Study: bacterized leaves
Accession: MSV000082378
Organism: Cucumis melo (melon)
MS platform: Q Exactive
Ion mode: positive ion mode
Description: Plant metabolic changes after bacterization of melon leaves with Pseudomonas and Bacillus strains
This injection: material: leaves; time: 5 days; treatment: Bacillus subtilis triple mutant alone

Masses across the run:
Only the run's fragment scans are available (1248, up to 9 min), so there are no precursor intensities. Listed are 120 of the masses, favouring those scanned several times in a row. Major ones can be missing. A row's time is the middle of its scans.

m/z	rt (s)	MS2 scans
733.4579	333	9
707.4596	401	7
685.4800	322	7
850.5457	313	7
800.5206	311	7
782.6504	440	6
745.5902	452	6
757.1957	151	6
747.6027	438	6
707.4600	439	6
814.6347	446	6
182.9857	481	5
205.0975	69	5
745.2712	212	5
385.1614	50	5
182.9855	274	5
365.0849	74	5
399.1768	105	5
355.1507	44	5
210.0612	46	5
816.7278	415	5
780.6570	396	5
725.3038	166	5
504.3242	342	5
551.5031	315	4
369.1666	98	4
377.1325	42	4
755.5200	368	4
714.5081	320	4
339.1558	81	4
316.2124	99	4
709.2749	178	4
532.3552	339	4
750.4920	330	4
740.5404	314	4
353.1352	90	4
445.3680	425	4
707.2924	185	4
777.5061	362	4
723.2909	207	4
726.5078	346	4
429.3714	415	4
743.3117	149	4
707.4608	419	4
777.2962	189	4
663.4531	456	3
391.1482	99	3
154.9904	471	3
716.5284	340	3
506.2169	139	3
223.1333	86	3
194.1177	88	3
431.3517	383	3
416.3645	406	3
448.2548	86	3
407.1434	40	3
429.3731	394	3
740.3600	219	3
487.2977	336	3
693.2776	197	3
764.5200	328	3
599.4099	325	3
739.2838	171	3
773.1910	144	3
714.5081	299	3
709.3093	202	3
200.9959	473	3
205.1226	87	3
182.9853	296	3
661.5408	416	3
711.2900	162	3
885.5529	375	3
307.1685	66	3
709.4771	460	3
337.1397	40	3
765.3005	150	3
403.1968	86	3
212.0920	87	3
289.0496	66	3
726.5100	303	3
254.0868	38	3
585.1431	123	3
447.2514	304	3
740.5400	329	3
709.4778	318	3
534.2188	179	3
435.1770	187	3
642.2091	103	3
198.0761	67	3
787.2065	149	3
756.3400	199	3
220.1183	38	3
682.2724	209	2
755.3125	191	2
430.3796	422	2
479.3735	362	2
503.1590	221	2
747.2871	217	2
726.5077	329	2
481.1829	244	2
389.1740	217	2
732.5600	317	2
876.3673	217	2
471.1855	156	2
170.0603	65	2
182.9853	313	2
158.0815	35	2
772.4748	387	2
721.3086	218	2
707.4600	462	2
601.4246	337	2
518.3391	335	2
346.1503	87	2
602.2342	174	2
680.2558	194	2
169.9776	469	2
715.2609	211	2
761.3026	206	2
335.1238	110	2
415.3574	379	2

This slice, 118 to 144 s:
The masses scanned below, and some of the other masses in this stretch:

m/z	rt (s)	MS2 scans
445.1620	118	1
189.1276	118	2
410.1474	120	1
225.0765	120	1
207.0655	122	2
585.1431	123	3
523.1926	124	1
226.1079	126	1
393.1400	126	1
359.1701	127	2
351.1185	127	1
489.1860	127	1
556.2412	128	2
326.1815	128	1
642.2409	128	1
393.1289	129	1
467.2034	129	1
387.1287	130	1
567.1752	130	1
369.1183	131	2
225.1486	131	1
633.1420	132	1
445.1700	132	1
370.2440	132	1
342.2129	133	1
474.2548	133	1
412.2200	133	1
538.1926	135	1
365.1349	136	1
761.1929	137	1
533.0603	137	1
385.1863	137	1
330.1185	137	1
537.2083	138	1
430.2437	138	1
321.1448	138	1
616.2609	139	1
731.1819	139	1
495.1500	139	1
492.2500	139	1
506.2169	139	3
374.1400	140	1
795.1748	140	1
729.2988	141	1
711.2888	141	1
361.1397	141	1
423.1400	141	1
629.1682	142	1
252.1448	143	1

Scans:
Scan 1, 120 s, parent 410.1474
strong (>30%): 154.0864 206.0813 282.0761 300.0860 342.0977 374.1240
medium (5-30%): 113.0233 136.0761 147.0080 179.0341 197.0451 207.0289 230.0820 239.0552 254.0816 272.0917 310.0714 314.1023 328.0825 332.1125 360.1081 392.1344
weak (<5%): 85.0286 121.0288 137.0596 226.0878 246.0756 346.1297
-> Small ions: 154.0864 C8H12NO2+, 136.0761 C8H10NO+, 113.0233 C5H5O3+.

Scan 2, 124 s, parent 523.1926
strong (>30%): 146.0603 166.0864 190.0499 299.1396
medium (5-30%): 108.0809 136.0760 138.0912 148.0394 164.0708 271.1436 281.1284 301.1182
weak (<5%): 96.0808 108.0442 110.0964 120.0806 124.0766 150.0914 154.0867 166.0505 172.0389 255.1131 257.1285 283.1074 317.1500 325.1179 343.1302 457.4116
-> Best ion formula, uncertain: C24H31N2O11+. Confidence 0.58.
Peaks: 108.0809 C7H10N+ | 136.0760 C8H10NO+ | 138.0912 C8H12NO+ | 146.0603 C9H8NO+ | 148.0394 C8H6NO2+ | 150.0914 C9H12NO+ | 164.0708 C9H10NO2+ | 166.0864 C9H12NO2+ | 190.0499 C10H8NO3+ | 271.1436 C16H19N2O2+ | 281.1284 C17H17N2O2+ | 283.1074 C16H15N2O3+ | 299.1396 C17H19N2O3+ | 301.1182 C16H17N2O4+ | 343.1302 C18H19N2O5+

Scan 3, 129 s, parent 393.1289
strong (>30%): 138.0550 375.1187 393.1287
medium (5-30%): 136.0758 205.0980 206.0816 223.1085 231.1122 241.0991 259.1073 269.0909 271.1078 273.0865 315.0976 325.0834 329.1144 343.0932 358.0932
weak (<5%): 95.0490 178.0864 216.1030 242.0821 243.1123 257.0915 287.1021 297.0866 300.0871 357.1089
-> Losses from the precursor: H2O to 375.1187. Tentative formulas, best first: C18H21N2O8+, score 0.67. The first would be C18H20N2O8 as [M+H]+. Under C18H21N2O8+: fragments: 375.1187 C18H19N2O7+, 358.0932 C18H16NO7+, 357.1089 C18H17N2O6+, 343.0932 C17H15N2O6+, 329.1144 C17H17N2O5+, 325.0834 C17H13N2O5+, 315.0976 C16H15N2O5+, 300.0871 C16H14NO5+, 297.0866 C16H13N2O4+, 287.1021 C15H15N2O4+, 273.0865 C14H13N2O4+, 271.1078 C15H15N2O3+, 259.1073 C14H15N2O3+, 257.0915 C14H13N2O3+, 243.1123 C14H15N2O2+, 242.0821 C14H12NO3+, 231.1122 C13H15N2O2+, 223.1085 C11H15N2O3+, 216.1030 C13H14NO2+, 206.0816 C11H12NO3+, 205.0980 C11H13N2O2+, 178.0864 C10H12NO2+, 138.0550 C7H8NO2+, 136.0758 C8H10NO+, 95.0490 C6H7O+.

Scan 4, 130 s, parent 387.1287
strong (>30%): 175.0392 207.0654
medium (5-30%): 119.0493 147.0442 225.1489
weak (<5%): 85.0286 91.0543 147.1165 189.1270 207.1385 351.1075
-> Likely formula C17H22O10 ([M+H]+, ion C17H23O10+). Confidence 0.97. Class: Cinnamic acids and derivatives.
Peaks: 91.0543 C7H7+ | 119.0493 C8H7O+ | 147.0442 C9H7O2+ | 175.0392 C10H7O3+ | 207.0654 C11H11O4+ | 225.1489 C13H21O3+
Possible structures for C17H22O10 [M+H]+ (probability): COc1cc(C=CC(=O)OCC2OC(O)C(O)C(O)C2O)cc(OC)c1O: 0.11 | Sinapoylhexoside, COc1cc(C=CC(=O)OC2OC(CO)C(O)C(O)C2O)cc(OC)c1O: 0.10 | something else: 0.79

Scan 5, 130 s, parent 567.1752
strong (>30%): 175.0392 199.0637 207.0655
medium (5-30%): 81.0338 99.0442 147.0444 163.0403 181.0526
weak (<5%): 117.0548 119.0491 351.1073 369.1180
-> Small ions: 99.0442 C5H7O2+, 81.0338 C5H5O+.

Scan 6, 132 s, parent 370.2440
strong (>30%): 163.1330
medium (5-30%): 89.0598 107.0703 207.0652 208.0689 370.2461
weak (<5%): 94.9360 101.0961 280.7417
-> Tentative formulas, best first: C16H36NO8+, score 0.58. The first would be C16H32O8 as [M+NH4]+. Under C16H36NO8+: assigned product ions: 163.1330 C8H19O3+, 107.0703 C4H11O3+, 101.0961 C6H13O+, 89.0598 C4H9O2+.

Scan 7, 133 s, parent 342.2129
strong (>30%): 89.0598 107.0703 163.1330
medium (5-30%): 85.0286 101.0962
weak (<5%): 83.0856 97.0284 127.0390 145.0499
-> [M+NH4]+ of C14H28O8; probably CCCCOCCOCCOC1OC(CO)C(O)C(O)C1O or a near isomer. Confidence 0.74. Class: Organooxygen compounds.
Peaks: 85.0286 C4H5O2+ | 89.0598 C4H9O2+ | 101.0962 C6H13O+ | 107.0703 C4H11O3+ | 163.1330 C8H19O3+

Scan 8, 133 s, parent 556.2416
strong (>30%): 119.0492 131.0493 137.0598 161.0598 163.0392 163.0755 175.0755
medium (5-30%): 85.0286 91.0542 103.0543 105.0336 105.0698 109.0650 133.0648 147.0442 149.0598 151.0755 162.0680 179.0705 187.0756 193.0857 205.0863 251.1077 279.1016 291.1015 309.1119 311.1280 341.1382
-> [M+NH4]+ of C26H34O12; a weak lead is COc1cc(C(OC2OC(CO)C(O)C(O)C2O)C(CO)Oc2ccc(C=CCO)cc2OC)ccc1O or something close to it. Confidence 0.53.
Peaks: 85.0286 C4H5O2+ | 91.0542 C7H7+ | 103.0543 C8H7+ | 105.0336 C7H5O+ | 105.0698 C8H9+ | 109.0650 C7H9O+ | 119.0492 C8H7O+ | 131.0493 C9H7O+ | 133.0648 C9H9O+ | 137.0598 C8H9O2+ | 147.0442 C9H7O2+ | 149.0598 C9H9O2+ | 151.0755 C9H11O2+ | 161.0598 C10H9O2+ | 163.0392 C9H7O3+ | 163.0755 C10H11O2+ | 175.0755 C11H11O2+ | 179.0705 C10H11O3+ | 187.0756 C12H11O2+ | 193.0857 C11H13O3+ | 205.0863 C12H13O3+ | 251.1077 C17H15O2+ | 279.1016 C18H15O3+ | 291.1015 C19H15O3+

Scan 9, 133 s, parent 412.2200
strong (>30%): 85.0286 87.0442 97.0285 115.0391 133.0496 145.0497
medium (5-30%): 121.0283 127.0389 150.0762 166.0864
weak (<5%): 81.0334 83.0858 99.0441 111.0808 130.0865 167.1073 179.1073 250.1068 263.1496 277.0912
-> [M+NH4]+ of C17H30O10; a weak lead is CC(C)=CCCOC1OC(COC2OCC(O)(CO)C2O)C(O)C(O)C1O or something close to it. Confidence 0.52. Class: Fatty Acyls.
Peaks: 85.0286 C4H5O2+ | 87.0442 C4H7O2+ | 97.0285 C5H5O2+ | 115.0391 C5H7O3+ | 121.0283 C7H5O2+ | 127.0389 C6H7O3+ | 133.0496 C5H9O4+ | 145.0497 C6H9O4+ | 150.0762 C5H12NO4+ | 166.0864 C9H12NO2+

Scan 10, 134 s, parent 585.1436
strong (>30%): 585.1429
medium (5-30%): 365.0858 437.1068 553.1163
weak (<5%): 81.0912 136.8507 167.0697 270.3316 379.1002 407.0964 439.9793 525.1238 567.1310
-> Best ion formula, uncertain: C23H30NaO16+. Confidence 0.66.
Peaks: 167.0697 C9H11O3+ | 379.1002 C16H20NaO9+ | 553.1163 C22H26NaO15+ | 567.1310 C23H28NaO15+ | 585.1429 precursor

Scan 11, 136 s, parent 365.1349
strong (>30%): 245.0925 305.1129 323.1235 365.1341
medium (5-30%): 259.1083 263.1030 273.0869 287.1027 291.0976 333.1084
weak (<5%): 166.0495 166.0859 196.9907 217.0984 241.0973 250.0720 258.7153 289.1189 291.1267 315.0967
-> Likely formula C17H20N2O7 ([M+H]+, ion C17H21N2O7+). Confidence 0.88.
Peaks: 241.0973 C14H13N2O2+ | 245.0925 C13H13N2O3+ | 259.1083 C14H15N2O3+ | 263.1030 C13H15N2O4+ | 273.0869 C14H13N2O4+ | 287.1027 C15H15N2O4+ | 289.1189 C15H17N2O4+ | 291.0976 C14H15N2O5+ | 305.1129 C15H17N2O5+ | 315.0967 C16H15N2O5+ | 323.1235 C15H19N2O6+ | 333.1084 C16H17N2O6+ | 365.1341 precursor

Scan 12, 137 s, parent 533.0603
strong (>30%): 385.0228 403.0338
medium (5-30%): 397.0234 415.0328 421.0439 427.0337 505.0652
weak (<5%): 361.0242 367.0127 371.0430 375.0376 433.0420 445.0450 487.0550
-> Tentative formulas, best first: C20H21O15S+, score 0.25.

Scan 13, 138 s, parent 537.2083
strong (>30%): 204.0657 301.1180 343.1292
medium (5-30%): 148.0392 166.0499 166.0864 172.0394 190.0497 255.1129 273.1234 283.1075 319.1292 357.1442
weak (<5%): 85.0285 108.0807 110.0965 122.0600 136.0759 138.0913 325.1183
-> Likely formula C25H32N2O11 ([M+H]+, ion C25H33N2O11+). Confidence 0.70.
Peaks: 136.0759 C8H10NO+ | 138.0913 C8H12NO+ | 148.0392 C8H6NO2+ | 166.0499 C8H8NO3+ | 166.0864 C9H12NO2+ | 172.0394 C10H6NO2+ | 190.0497 C10H8NO3+ | 204.0657 C11H10NO3+ | 255.1129 C15H15N2O2+ | 273.1234 C15H17N2O3+ | 283.1075 C16H15N2O3+ | 301.1180 C16H17N2O4+ | 319.1292 C16H19N2O5+ | 343.1292 C18H19N2O5+ | 357.1442 C19H21N2O5+

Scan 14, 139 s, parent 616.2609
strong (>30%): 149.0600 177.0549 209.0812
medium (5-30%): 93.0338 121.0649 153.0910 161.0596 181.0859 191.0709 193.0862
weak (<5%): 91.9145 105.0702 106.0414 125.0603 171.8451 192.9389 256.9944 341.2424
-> [M+NH4]+ of C28H38O14; a weak lead is COc1cc(C=CCO)cc(OC)c1OC(CO)C(O)c1cc(OC)c(OC2OC(CO)C(O)C(O)C2O)c(OC)c1 or something close to it. Confidence 0.52. Class: Lignan glycosides.
Peaks: 93.0338 C6H5O+ | 121.0649 C8H9O+ | 149.0600 C9H9O2+ | 153.0910 C9H13O2+ | 161.0596 C10H9O2+ | 177.0549 C10H9O3+ | 181.0859 C10H13O3+ | 191.0709 C11H11O3+ | 193.0862 C11H13O3+ | 209.0812 C11H13O4+
Possible structures for C28H38O14 [M+NH4]+ (probability): COc1cc(C=CCO)cc(OC)c1OC(CO)C(O)c1cc(OC)c(OC2OC(CO)C(O)C(O)C2O)c(OC)c1: 0.11 | COc1cc(C(O)C(COC2OC(CO)C(O)C(O)C2O)Oc2c(OC)cc(C=CCO)cc2OC)cc(OC)c1O: 0.09 | COc1cc(C(O)C(CO)Oc2c(OC)cc(C=CCOC3OC(CO)C(O)C(O)C3O)cc2OC)cc(OC)c1O: 0.04 | COc1cc(C(O)C(COC2C(O)OC(CO)C(O)C2O)Oc2c(OC)cc(C=CCO)cc2OC)cc(OC)c1O: 0.03 | something else: 0.73

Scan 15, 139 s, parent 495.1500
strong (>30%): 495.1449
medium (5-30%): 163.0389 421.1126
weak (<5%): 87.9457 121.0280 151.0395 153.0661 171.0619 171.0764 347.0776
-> Small ions: 171.0764 C7H11N2O3+, 153.0661 C7H9N2O2+.

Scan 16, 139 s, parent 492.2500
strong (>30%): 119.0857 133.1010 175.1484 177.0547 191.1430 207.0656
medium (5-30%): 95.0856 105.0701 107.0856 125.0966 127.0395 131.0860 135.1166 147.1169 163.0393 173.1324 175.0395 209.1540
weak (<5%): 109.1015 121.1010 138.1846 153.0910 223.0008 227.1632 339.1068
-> Best ion formula, uncertain: C28H34N3O5+. Confidence 0.51.
Peaks: 95.0856 C7H11+ | 105.0701 C8H9+ | 107.0856 C8H11+ | 109.1015 C8H13+ | 119.0857 C9H11+ | 121.1010 C9H13+ | 125.0966 C8H13O+ | 127.0395 C6H7O3+ | 131.0860 C10H11+ | 133.1010 C10H13+ | 135.1166 C10H15+ | 147.1169 C11H15+ | 153.0910 C9H13O2+ | 163.0393 C9H7O3+ | 173.1324 C13H17+ | 175.0395 C10H7O3+ | 175.1484 C13H19+ | 177.0547 C10H9O3+ | 191.1430 C13H19O+ | 207.0656 C11H11O4+ | 209.1540 C13H21O2+

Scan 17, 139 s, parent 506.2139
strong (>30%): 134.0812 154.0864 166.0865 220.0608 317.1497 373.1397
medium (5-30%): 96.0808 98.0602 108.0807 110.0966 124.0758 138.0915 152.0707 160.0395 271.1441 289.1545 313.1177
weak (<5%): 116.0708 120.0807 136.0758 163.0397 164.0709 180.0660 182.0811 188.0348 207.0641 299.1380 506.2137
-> Small ions: 154.0864 C8H12NO2+, 152.0707 C8H10NO2+, 138.0915 C8H12NO+, 134.0812 C5H12NO3+, 124.0758 C7H10NO+, 110.0966 C7H12N+, 108.0807 C7H10N+, 98.0602 C5H8NO+, 96.0808 C6H10N+. Tentative formulas, best first: C24H32N3O9+, score 0.34.

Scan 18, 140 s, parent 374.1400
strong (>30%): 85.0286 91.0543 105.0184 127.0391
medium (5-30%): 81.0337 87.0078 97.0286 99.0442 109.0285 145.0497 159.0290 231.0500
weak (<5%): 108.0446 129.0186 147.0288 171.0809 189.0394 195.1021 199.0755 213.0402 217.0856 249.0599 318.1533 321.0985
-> Small ions: 159.0290 C6H7O5+, 145.0497 C6H9O4+, 127.0391 C6H7O3+, 109.0285 C6H5O2+, 105.0184 C3H5O4+, 99.0442 C5H7O2+, 97.0286 C5H5O2+, 91.0543 C7H7+, 87.0078 C3H3O3+, 85.0286 C4H5O2+, 81.0337 C5H5O+. Commonly read as 91.0543 (benzyl or tropylium), though other structures fit. Tentative formulas, best first: C18H25NNaO4S+, score 0.09.

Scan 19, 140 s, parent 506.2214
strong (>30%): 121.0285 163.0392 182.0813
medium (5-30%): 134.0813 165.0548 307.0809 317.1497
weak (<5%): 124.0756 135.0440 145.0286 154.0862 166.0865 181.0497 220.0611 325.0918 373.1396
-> Tentative formulas, best first: C26H36NO7S+, score 0.54. Under C26H36NO7S+: assigned product ions: 307.0809 C15H15O7+, 182.0813 C9H12NO3+, 165.0548 C9H9O3+, 163.0392 C9H7O3+, 145.0286 C9H5O2+, 134.0813 C5H12NO3+, 121.0285 C7H5O2+.

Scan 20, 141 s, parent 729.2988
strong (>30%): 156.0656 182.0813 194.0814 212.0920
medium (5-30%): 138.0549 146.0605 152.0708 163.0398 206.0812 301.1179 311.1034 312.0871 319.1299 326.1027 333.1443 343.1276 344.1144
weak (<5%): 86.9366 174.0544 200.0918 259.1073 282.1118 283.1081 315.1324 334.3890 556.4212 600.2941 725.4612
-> Small ions: 156.0656 C7H10NO3+, 152.0708 C8H10NO2+, 138.0549 C7H8NO2+.

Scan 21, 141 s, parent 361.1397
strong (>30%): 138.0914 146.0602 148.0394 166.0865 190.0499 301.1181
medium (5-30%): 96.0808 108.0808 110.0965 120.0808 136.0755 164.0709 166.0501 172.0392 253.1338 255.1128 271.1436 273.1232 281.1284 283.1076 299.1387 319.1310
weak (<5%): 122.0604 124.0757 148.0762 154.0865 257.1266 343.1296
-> Likely formula C18H20N2O6 ([M+H]+, ion C18H21N2O6+). Confidence 0.96.
Peaks: 96.0808 C6H10N+ | 108.0808 C7H10N+ | 110.0965 C7H12N+ | 120.0808 C8H10N+ | 124.0757 C7H10NO+ | 136.0755 C8H10NO+ | 138.0914 C8H12NO+ | 146.0602 C9H8NO+ | 148.0394 C8H6NO2+ | 148.0762 C9H10NO+ | 164.0709 C9H10NO2+ | 166.0501 C8H8NO3+ | 166.0865 C9H12NO2+ | 172.0392 C10H6NO2+ | 190.0499 C10H8NO3+ | 253.1338 C16H17N2O+ | 255.1128 C15H15N2O2+ | 271.1436 C16H19N2O2+ | 273.1232 C15H17N2O3+ | 281.1284 C17H17N2O2+ | 283.1076 C16H15N2O3+ | 299.1387 C17H19N2O3+ | 301.1181 C16H17N2O4+

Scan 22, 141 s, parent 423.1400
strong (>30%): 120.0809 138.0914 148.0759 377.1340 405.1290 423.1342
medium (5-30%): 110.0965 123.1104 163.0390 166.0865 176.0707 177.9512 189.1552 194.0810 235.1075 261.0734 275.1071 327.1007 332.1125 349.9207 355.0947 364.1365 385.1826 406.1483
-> Formula C19H22N2O9 ([M+H]+), rings plus double bonds: 10. No structure assigned.
Peaks: 110.0965 C7H12N+ | 120.0809 C8H10N+ | 138.0914 C8H12NO+ | 148.0759 C9H10NO+ | 163.0390 C9H7O3+ | 166.0865 C9H12NO2+ | 176.0707 C10H10NO2+ | 194.0810 C10H12NO3+ | 235.1075 C12H15N2O3+ | 332.1125 C17H18NO6+ | 377.1340 C18H21N2O7+ | 405.1290 C19H21N2O8+

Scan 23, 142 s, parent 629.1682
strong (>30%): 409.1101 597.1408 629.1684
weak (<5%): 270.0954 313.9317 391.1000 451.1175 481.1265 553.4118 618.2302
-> Likely formula C25H34O17 ([M+Na]+, ion C25H34NaO17+). Confidence 0.71.
Peaks: 391.1000 C17H20NaO9+ | 409.1101 C17H22NaO10+ | 597.1408 C24H30NaO16+ | 629.1684 precursor

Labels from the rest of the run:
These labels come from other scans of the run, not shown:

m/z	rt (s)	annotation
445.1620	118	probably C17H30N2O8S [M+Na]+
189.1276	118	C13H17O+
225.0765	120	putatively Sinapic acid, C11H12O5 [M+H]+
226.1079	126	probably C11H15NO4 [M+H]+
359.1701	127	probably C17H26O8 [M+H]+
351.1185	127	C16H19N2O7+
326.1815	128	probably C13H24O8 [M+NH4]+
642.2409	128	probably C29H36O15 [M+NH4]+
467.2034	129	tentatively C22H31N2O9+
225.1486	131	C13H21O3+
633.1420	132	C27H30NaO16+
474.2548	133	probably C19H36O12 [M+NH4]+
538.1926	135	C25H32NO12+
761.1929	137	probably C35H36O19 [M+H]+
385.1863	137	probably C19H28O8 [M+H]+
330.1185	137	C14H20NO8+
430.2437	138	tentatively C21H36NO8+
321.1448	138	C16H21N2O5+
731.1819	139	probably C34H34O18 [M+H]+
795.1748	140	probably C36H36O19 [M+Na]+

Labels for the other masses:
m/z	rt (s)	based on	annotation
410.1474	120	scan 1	unassigned
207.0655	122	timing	probably [M+H-H2O]+ of the molecule that gives 225.0765 (putatively Sinapic acid)
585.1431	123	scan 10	tentatively C23H30NaO16+
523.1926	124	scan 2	tentatively C24H31N2O11+
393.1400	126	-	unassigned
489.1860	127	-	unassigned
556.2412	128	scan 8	tentatively COc1cc(C(OC2OC(CO)C(O)C(O)C2O)C(CO)Oc2ccc(C=CCO)cc2OC)ccc1O or an isomer, C26H34O12 [M+NH4]+
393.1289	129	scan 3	unassigned
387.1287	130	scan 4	probably C17H22O10 [M+H]+
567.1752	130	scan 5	unassigned
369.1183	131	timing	probably [M+H-H2O]+ of the molecule that gives 387.1287 (C17H22O10)
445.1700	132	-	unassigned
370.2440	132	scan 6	unassigned
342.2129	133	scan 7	likely CCCCOCCOCCOC1OC(CO)C(O)C(O)C1O or an isomer, C14H28O8 [M+NH4]+, usually a lab contaminant
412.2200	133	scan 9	tentatively CC(C)=CCCOC1OC(COC2OCC(O)(CO)C2O)C(O)C(O)C1O or an isomer, C17H30O10 [M+NH4]+
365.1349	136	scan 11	probably C17H20N2O7 [M+H]+
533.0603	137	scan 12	unassigned
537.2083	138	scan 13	probably C25H32N2O11 [M+H]+
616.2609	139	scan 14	tentatively COc1cc(C=CCO)cc(OC)c1OC(CO)C(O)c1cc(OC)c(OC2OC(CO)C(O)C(O)C2O)c(OC)c1 or an isomer, C28H38O14 [M+NH4]+
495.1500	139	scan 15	unassigned
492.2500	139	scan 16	tentatively C28H34N3O5+
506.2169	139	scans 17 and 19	unassigned
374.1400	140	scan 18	unassigned
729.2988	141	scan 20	unassigned
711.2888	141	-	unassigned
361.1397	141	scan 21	probably C18H20N2O6 [M+H]+
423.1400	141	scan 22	probably C19H22N2O9 [M+H]+
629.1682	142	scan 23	probably C25H34O17 [M+Na]+
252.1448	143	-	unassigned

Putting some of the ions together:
- At 120 s, 2 masses probably come from one molecule, putatively Sinapic acid (C11H12O5): 225.0765 [M+H]+ and 207.0655 [M+H-H2O]+.
- At 130 s, 2 masses probably come from one molecule, C17H22O10: 387.1287 [M+H]+ and 369.1183 [M+H-H2O]+.